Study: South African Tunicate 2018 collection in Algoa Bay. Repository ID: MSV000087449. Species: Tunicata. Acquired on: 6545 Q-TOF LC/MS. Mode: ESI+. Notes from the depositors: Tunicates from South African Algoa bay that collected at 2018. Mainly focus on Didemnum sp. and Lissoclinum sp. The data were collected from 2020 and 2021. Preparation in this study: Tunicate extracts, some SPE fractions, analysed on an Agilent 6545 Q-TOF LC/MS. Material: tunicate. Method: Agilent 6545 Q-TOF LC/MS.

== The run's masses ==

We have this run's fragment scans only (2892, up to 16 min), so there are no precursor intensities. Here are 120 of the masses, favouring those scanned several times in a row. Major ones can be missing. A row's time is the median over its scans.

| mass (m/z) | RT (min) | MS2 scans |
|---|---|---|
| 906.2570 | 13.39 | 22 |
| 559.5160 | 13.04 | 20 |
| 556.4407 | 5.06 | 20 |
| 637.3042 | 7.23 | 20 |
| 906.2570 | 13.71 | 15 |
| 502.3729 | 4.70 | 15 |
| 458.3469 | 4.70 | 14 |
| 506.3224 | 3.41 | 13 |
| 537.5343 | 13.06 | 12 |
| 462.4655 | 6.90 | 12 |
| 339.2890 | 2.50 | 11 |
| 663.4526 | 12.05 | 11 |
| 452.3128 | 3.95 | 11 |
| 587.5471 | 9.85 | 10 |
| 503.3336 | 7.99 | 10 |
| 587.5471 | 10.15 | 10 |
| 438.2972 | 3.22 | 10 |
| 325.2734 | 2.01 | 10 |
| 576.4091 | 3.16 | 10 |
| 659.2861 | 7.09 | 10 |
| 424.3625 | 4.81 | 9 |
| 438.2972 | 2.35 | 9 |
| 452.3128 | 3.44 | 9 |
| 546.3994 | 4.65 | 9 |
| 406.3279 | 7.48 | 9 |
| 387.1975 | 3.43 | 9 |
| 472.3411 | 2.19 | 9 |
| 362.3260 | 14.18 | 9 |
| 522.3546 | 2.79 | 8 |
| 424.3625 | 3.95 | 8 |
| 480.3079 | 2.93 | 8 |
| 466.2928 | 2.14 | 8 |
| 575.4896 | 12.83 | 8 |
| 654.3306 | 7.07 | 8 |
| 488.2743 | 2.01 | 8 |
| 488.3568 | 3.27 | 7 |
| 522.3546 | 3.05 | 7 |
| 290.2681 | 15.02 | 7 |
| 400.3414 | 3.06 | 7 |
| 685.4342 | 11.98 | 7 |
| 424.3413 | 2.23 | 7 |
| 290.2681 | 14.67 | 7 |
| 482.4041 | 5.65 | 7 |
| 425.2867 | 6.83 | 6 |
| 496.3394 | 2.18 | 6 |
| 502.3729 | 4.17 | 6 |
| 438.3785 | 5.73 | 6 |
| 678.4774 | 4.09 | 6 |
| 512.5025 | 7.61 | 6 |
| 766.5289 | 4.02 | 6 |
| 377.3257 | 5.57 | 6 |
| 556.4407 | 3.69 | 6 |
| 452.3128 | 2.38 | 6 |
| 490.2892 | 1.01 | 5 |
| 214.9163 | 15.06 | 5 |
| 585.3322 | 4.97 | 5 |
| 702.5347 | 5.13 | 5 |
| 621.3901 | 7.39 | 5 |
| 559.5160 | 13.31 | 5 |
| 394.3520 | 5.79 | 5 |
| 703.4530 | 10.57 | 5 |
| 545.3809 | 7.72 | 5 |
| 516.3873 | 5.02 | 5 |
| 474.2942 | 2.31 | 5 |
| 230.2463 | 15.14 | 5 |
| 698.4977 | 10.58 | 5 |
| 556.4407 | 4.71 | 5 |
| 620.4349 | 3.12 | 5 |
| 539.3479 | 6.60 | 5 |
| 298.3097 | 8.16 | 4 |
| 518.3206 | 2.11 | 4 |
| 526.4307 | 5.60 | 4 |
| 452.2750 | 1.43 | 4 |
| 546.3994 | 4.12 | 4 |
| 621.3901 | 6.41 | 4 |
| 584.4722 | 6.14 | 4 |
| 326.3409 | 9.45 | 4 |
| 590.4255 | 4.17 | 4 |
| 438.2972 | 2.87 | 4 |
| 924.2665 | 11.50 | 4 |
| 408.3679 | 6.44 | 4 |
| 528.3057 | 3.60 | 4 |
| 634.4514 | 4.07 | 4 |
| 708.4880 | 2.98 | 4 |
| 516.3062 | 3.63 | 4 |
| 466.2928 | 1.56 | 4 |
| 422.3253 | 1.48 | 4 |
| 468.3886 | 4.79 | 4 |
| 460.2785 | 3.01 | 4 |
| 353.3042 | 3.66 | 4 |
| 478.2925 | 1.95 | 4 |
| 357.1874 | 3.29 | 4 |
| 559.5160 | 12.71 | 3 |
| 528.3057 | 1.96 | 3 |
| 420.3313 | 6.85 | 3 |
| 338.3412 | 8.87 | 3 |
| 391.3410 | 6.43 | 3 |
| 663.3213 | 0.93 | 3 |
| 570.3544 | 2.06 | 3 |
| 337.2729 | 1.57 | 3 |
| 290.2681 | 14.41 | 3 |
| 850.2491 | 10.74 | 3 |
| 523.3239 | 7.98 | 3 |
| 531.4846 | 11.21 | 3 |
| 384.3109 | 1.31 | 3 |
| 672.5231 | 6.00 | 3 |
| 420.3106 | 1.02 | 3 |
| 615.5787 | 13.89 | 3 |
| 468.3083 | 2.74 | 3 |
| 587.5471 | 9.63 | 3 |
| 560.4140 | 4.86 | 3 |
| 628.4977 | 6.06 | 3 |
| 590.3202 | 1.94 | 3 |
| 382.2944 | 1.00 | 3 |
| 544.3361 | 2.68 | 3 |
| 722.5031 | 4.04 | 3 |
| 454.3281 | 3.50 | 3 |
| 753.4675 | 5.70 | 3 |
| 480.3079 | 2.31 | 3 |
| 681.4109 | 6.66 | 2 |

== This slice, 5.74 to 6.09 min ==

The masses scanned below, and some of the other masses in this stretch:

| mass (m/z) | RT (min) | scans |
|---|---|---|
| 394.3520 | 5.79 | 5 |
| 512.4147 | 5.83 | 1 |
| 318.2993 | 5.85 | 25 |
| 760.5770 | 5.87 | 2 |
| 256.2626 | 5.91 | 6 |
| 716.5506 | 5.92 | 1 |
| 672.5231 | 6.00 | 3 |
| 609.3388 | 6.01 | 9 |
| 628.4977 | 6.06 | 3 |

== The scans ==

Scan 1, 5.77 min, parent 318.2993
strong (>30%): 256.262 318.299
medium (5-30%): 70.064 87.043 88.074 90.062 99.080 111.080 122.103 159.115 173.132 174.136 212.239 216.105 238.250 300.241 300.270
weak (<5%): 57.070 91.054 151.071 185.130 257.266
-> Ion formula probably C18H40NO3+.

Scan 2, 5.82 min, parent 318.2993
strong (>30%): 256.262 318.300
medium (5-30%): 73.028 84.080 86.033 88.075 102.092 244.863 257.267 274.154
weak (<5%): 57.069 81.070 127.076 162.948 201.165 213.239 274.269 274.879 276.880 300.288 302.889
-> Ion C18H40NO3+, likely [M+H]+ of C18H39NO3; structure open. Class: Organonitrogen compounds.
Peaks: 57.069 C4H9+ | 73.028 C3H5O2+ | 81.070 C6H9+ | 88.075 C4H10NO+ | 102.092 C5H12NO+ | 127.076 C7H11O2+ | 256.262 C16H34NO+ (loss of C2H6O2) | 318.300 C18H40NO3+ precursor

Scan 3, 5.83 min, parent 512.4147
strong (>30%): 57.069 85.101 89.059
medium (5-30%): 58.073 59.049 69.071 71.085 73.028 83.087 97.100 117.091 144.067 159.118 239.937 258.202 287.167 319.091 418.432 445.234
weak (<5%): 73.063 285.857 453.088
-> Ion C26H58NO8+, likely [M+NH4]+ of C26H54O8; structure open.
Peaks: 57.069 C4H9+ | 59.049 C3H7O+ | 71.085 C5H11+ | 73.028 C3H5O2+ | 85.101 C6H13+ | 89.059 C4H9O2+ | 97.100 C7H13+ | 117.091 C6H13O2+ | 159.118 C12H15+
Structure candidates for C26H54O8 [M+NH4]+, most likely first: Dodecylheptaglycol, CCCCCCCCCCCCOCCOCCOCCOCCOCCOCCOCCO, p=0.46 | not listed, p=0.54

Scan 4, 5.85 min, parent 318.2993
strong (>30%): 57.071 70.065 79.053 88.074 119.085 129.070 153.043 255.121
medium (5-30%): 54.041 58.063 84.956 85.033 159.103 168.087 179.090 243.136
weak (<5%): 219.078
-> Ion formula C18H40NO3+; adduct and structure open.

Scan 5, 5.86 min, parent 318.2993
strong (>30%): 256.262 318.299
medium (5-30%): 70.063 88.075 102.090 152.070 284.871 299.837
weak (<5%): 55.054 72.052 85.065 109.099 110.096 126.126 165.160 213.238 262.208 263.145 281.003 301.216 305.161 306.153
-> Ion formula C18H40NO3+; adduct and structure open. A better scan would help confirm this.

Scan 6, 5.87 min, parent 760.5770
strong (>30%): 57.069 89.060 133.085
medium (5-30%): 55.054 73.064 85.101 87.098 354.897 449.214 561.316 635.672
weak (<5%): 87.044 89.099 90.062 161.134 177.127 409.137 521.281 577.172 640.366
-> Tentatively CCCCCCCCCCCCCCOCCOCCOCCOCCOCCOCCOCCOCCOCCOCCOCCOCCO or a related isomer (C38H78O13, [M+NH4]+).
Peaks: 55.054 C4H7+ | 57.069 C4H9+ | 85.101 C6H13+ | 87.044 C4H7O2+ | 89.060 C4H9O2+ | 177.127 C12H17O+
Structure candidates for C38H78O13 [M+NH4]+, most likely first: CCCCCCCCCCCCCCOCCOCCOCCOCCOCCOCCOCCOCCOCCOCCOCCOCCO, p=0.17 | not listed, p=0.83

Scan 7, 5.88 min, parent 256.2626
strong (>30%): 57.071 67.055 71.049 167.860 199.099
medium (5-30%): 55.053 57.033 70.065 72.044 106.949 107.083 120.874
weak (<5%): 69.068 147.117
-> Ion C16H34NO+, likely [M+H]+ of C16H33NO; structure open.
Peaks: 57.033 C3H5O+ (loss of C13H29N) | 57.071 C4H9+ (loss of C12H25NO) | 67.055 C5H7+ | 70.065 C4H8N+ (loss of C12H26O) | 71.049 C4H7O+ (loss of C12H27N) | 72.044 C3H6NO+ (loss of C13H28)

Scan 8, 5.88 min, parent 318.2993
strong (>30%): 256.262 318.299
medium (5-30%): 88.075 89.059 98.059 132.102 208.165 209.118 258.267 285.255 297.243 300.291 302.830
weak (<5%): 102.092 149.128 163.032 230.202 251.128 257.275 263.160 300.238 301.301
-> Ion formula probably C18H40NO3+.
Peaks: 88.075 C4H10NO+ | 98.059 C5H8NO+ | 102.092 C5H12NO+ | 132.102 C6H14NO2+ (loss of C12H26O) | 256.262 C16H34NO+ (loss of C2H6O2) | 318.299 C18H40NO3+ precursor

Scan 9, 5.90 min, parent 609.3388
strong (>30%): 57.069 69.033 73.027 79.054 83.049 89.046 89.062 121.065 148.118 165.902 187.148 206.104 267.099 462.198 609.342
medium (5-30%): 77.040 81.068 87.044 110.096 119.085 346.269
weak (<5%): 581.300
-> Ion formula probably C34H50NaO8+. A better scan would help confirm this.
Peaks: 57.069 C4H9+ | 69.033 C4H5O+ | 79.054 C6H7+ | 83.049 C5H7O+ | 87.044 C4H7O2+ | 119.085 C9H11+ | 121.065 C8H9O+ | 187.148 C14H19+ | 267.099 C15H16NaO3+ | 609.342 C34H50NaO8+ precursor

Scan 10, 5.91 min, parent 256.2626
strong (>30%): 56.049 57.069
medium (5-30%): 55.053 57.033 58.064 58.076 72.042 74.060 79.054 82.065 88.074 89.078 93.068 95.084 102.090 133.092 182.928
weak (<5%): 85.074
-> Ion C16H34NO+, likely [M+H]+ of C16H33NO; structure open.
Peaks: 56.049 C3H6N+ | 57.033 C3H5O+ (loss of C13H29N) | 57.069 C4H9+ (loss of C12H25NO) | 58.064 C3H8N+ (loss of C13H26O) | 74.060 C3H8NO+ (loss of C13H26) | 79.054 C6H7+ | 82.065 C5H8N+ | 102.090 C5H12NO+ (loss of C11H22)
Structure candidates for C16H33NO [M+H]+, most likely first: Palmitamide, CCCCCCCCCCCCCCCC(N)=O, p=0.13 | not listed, p=0.87

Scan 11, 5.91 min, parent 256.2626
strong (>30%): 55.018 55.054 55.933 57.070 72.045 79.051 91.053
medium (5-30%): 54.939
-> Ion C16H34NO+, likely [M+H]+ of C16H33NO; structure open. A better scan would help confirm this.
Peaks: 55.018 C3H3O+ | 55.054 C4H7+ | 57.070 C4H9+ (loss of C12H25NO) | 72.045 C3H6NO+ (loss of C13H28)
Structure candidates for C16H33NO [M+H]+, most likely first: Palmitamide, CCCCCCCCCCCCCCCC(N)=O, p=0.17 | not listed, p=0.83

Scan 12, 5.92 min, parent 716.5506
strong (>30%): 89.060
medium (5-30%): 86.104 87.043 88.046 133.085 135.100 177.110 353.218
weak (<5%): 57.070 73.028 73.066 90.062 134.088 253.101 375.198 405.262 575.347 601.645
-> Ion C36H78NO12+, likely [M+NH4]+ of C36H74O12; structure open. A better scan would help confirm this.
Peaks: 57.070 C4H9+ | 87.043 C4H7O2+ | 89.060 C4H9O2+ | 353.218 C16H33O8+
Structure candidates for C36H74O12 [M+NH4]+, most likely first: CCCCCCCCCCCCCCOCCOCCOCCOCCOCCOCCOCCOCCOCCOCCOCCO, p=0.40 | not listed, p=0.60

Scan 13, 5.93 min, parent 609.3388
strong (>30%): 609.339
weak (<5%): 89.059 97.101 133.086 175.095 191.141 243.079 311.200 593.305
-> Ion formula probably C34H50NaO8+. A better scan would help confirm this.
Peaks: 97.101 C7H13+ | 191.141 C11H20NaO+ | 311.200 C21H27O2+ | 609.339 C34H50NaO8+ precursor

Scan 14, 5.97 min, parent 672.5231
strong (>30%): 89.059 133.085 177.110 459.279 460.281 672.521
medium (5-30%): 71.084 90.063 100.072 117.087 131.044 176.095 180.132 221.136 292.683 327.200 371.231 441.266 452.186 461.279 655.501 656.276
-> Ion C34H74NO11+, likely [M+NH4]+ of C34H70O11; structure open. A better scan would help confirm this.
Peaks: 89.059 C4H9O2+ | 133.085 C6H13O3+ | 327.200 C14H31O8+ | 459.279 C20H43O11+ | 655.501 C34H71O11+ (loss of NH3) | 672.521 C34H74NO11+ precursor
Structure candidates for C34H70O11 [M+NH4]+, most likely first: CCCCCCCCCCCCCCOCCOCCOCCOCCOCCOCCOCCOCCOCCOCCO, p=0.12 | CCCCCCCCCCCOCC(C)OCC(C)OCC(C)OCCOCCOCCOCCOCCOCCOCCO, p=0.03 | CCCCCCCCCCCCOCC(C)OCC(C)OCCOCCOCCOCCOCCOCCOCCOCCO (in silico), p=0.03 | not listed, p=0.82

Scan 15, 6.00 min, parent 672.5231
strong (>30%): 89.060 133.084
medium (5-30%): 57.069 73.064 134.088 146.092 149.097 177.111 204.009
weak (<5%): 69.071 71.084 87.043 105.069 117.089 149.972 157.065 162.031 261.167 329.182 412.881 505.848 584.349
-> Ion C34H74NO11+, likely [M+NH4]+ of C34H70O11; structure open. A better scan would help confirm this.
Peaks: 89.060 C4H9O2+ | 149.097 C10H13O+
Structure candidates for C34H70O11 [M+NH4]+, most likely first: CCCCCCCCCCCCCCOCCOCCOCCOCCOCCOCCOCCOCCOCCOCCO, p=0.12 | CCCCCCCCCCCOCC(C)OCC(C)OCC(C)OCCOCCOCCOCCOCCOCCOCCO, p=0.03 | CCCCCCCCCCCCOCC(C)OCC(C)OCCOCCOCCOCCOCCOCCOCCOCCO (in silico), p=0.03 | not listed, p=0.82

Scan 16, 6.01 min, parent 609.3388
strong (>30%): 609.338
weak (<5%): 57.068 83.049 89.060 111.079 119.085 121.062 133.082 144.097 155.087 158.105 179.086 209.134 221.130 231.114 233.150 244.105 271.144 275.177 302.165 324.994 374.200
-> Ion formula probably C34H50NaO8+.
Peaks: 83.049 C5H7O+ | 111.079 C5H12NaO+ | 119.085 C9H11+ | 121.062 C6H10NaO+ | 179.086 C14H11+ | 233.150 C13H22NaO2+ | 609.338 C34H50NaO8+ precursor

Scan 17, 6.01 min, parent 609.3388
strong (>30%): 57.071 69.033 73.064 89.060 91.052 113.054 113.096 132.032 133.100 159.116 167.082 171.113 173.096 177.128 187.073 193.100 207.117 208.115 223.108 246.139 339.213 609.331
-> Ion formula probably C34H50NaO8+. A better scan would help confirm this.
Peaks: 69.033 C4H5O+ | 73.064 C4H9O+ | 113.096 C7H13O+ | 133.100 C10H13+ | 159.116 C12H15+ | 173.096 C12H13O+ | 177.128 C12H17O+ | 187.073 C10H12NaO2+ | 193.100 C15H13+ | 207.117 C16H15+ | 223.108 C14H16NaO+ | 339.213 C17H32NaO5+

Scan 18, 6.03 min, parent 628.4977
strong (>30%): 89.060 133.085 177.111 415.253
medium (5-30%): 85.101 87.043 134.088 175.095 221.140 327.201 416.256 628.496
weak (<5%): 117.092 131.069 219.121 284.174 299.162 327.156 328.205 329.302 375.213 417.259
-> Ion C32H70NO10+, likely [M+NH4]+ of C32H66O10; structure open.
Peaks: 85.101 C6H13+ | 89.060 C4H9O2+ | 133.085 C6H13O3+ | 175.095 C8H15O4+ | 177.111 C8H17O4+ | 327.201 C14H31O8+ | 415.253 C18H39O10+ | 628.496 C32H70NO10+ precursor
Structure candidates for C32H66O10 [M+NH4]+, most likely first: CCCCCCCCCCCCCCOCCOCCOCCOCCOCCOCCOCCOCCOCCO, p=0.29 | CCCCCCCCCCCCC(C)OCCOCCOCCOCCOCCOCCOCCOCCOCCO (in silico), p=0.04 | not listed, p=0.67

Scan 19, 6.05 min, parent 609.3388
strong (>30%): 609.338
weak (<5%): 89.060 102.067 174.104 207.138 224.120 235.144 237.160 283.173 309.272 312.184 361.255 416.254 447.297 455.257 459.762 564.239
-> Ion formula probably C34H50NaO8+. A better scan would help confirm this.
Peaks: 174.104 C12H14O+• | 207.138 C13H19O2+ | 224.120 C16H16O+• | 447.297 C23H43O8+ (loss of C11H7Na) | 455.257 C31H35O3+ | 609.338 C34H50NaO8+ precursor

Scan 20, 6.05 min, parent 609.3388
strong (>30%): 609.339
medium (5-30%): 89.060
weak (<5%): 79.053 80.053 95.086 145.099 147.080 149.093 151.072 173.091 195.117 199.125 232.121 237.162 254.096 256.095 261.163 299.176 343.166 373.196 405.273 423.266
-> Ion formula probably C34H50NaO8+.
Peaks: 79.053 C6H7+ | 95.086 C7H11+ | 147.080 C10H11O+ | 149.093 C8H14NaO+ | 195.117 C15H15+ | 256.095 C12H16O6+• | 261.163 C20H21+ | 343.166 C22H24NaO2+ | 423.266 C31H35O+ | 609.339 C34H50NaO8+ precursor

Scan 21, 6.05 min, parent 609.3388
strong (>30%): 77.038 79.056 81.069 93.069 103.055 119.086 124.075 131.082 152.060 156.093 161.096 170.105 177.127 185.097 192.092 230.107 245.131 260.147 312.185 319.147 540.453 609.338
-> Ion formula probably C34H50NaO8+. A better scan would help confirm this.
Peaks: 77.038 C6H5+ | 81.069 C6H9+ | 103.055 C8H7+ | 119.086 C9H11+ | 156.093 C12H12+• | 161.096 C11H13O+ | 177.127 C12H17O+ | 185.097 C13H13O+ | 192.092 C15H12+• | 609.338 C34H50NaO8+ precursor

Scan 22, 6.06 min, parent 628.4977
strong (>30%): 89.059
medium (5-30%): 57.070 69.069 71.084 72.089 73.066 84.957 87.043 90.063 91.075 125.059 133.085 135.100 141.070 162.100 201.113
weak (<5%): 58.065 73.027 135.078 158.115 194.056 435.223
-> Ion C32H70NO10+, likely [M+NH4]+ of C32H66O10; structure open. A better scan would help confirm this.
Peaks: 57.070 C4H9+ | 69.069 C5H9+ | 73.066 C4H9O+ | 87.043 C4H7O2+ | 89.059 C4H9O2+ | 91.075 C4H11O2+ | 125.059 C7H9O2+ | 133.085 C6H13O3+ | 141.070 C11H9+ | 201.113 C10H17O4+

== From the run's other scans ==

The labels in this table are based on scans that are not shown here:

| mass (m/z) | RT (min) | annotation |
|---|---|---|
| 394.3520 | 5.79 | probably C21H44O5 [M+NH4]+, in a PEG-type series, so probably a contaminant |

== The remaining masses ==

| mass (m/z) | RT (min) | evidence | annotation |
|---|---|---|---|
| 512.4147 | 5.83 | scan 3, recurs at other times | probably C26H54O8 [M+NH4]+ (perhaps background, or a peak's tail) |
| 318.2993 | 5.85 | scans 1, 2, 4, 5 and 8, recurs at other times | probably C18H39NO3 [M+H]+ (perhaps background, or a peak's tail) |
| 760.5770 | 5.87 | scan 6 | tentatively CCCCCCCCCCCCCCOCCOCCOCCOCCOCCOCCOCCOCCOCCOCCOCCOCCO or an isomer, C38H78O13 [M+NH4]+, usually a lab contaminant |
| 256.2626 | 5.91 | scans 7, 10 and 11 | probably C16H33NO [M+H]+ |
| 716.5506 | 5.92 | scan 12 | probably C36H74O12 [M+NH4]+ |
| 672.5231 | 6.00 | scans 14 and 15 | probably C34H70O11 [M+NH4]+ |
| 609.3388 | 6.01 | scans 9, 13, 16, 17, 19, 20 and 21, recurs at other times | tentatively C34H50NaO8+ (perhaps background, or a peak's tail) |
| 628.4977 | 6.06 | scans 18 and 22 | probably C32H66O10 [M+NH4]+ |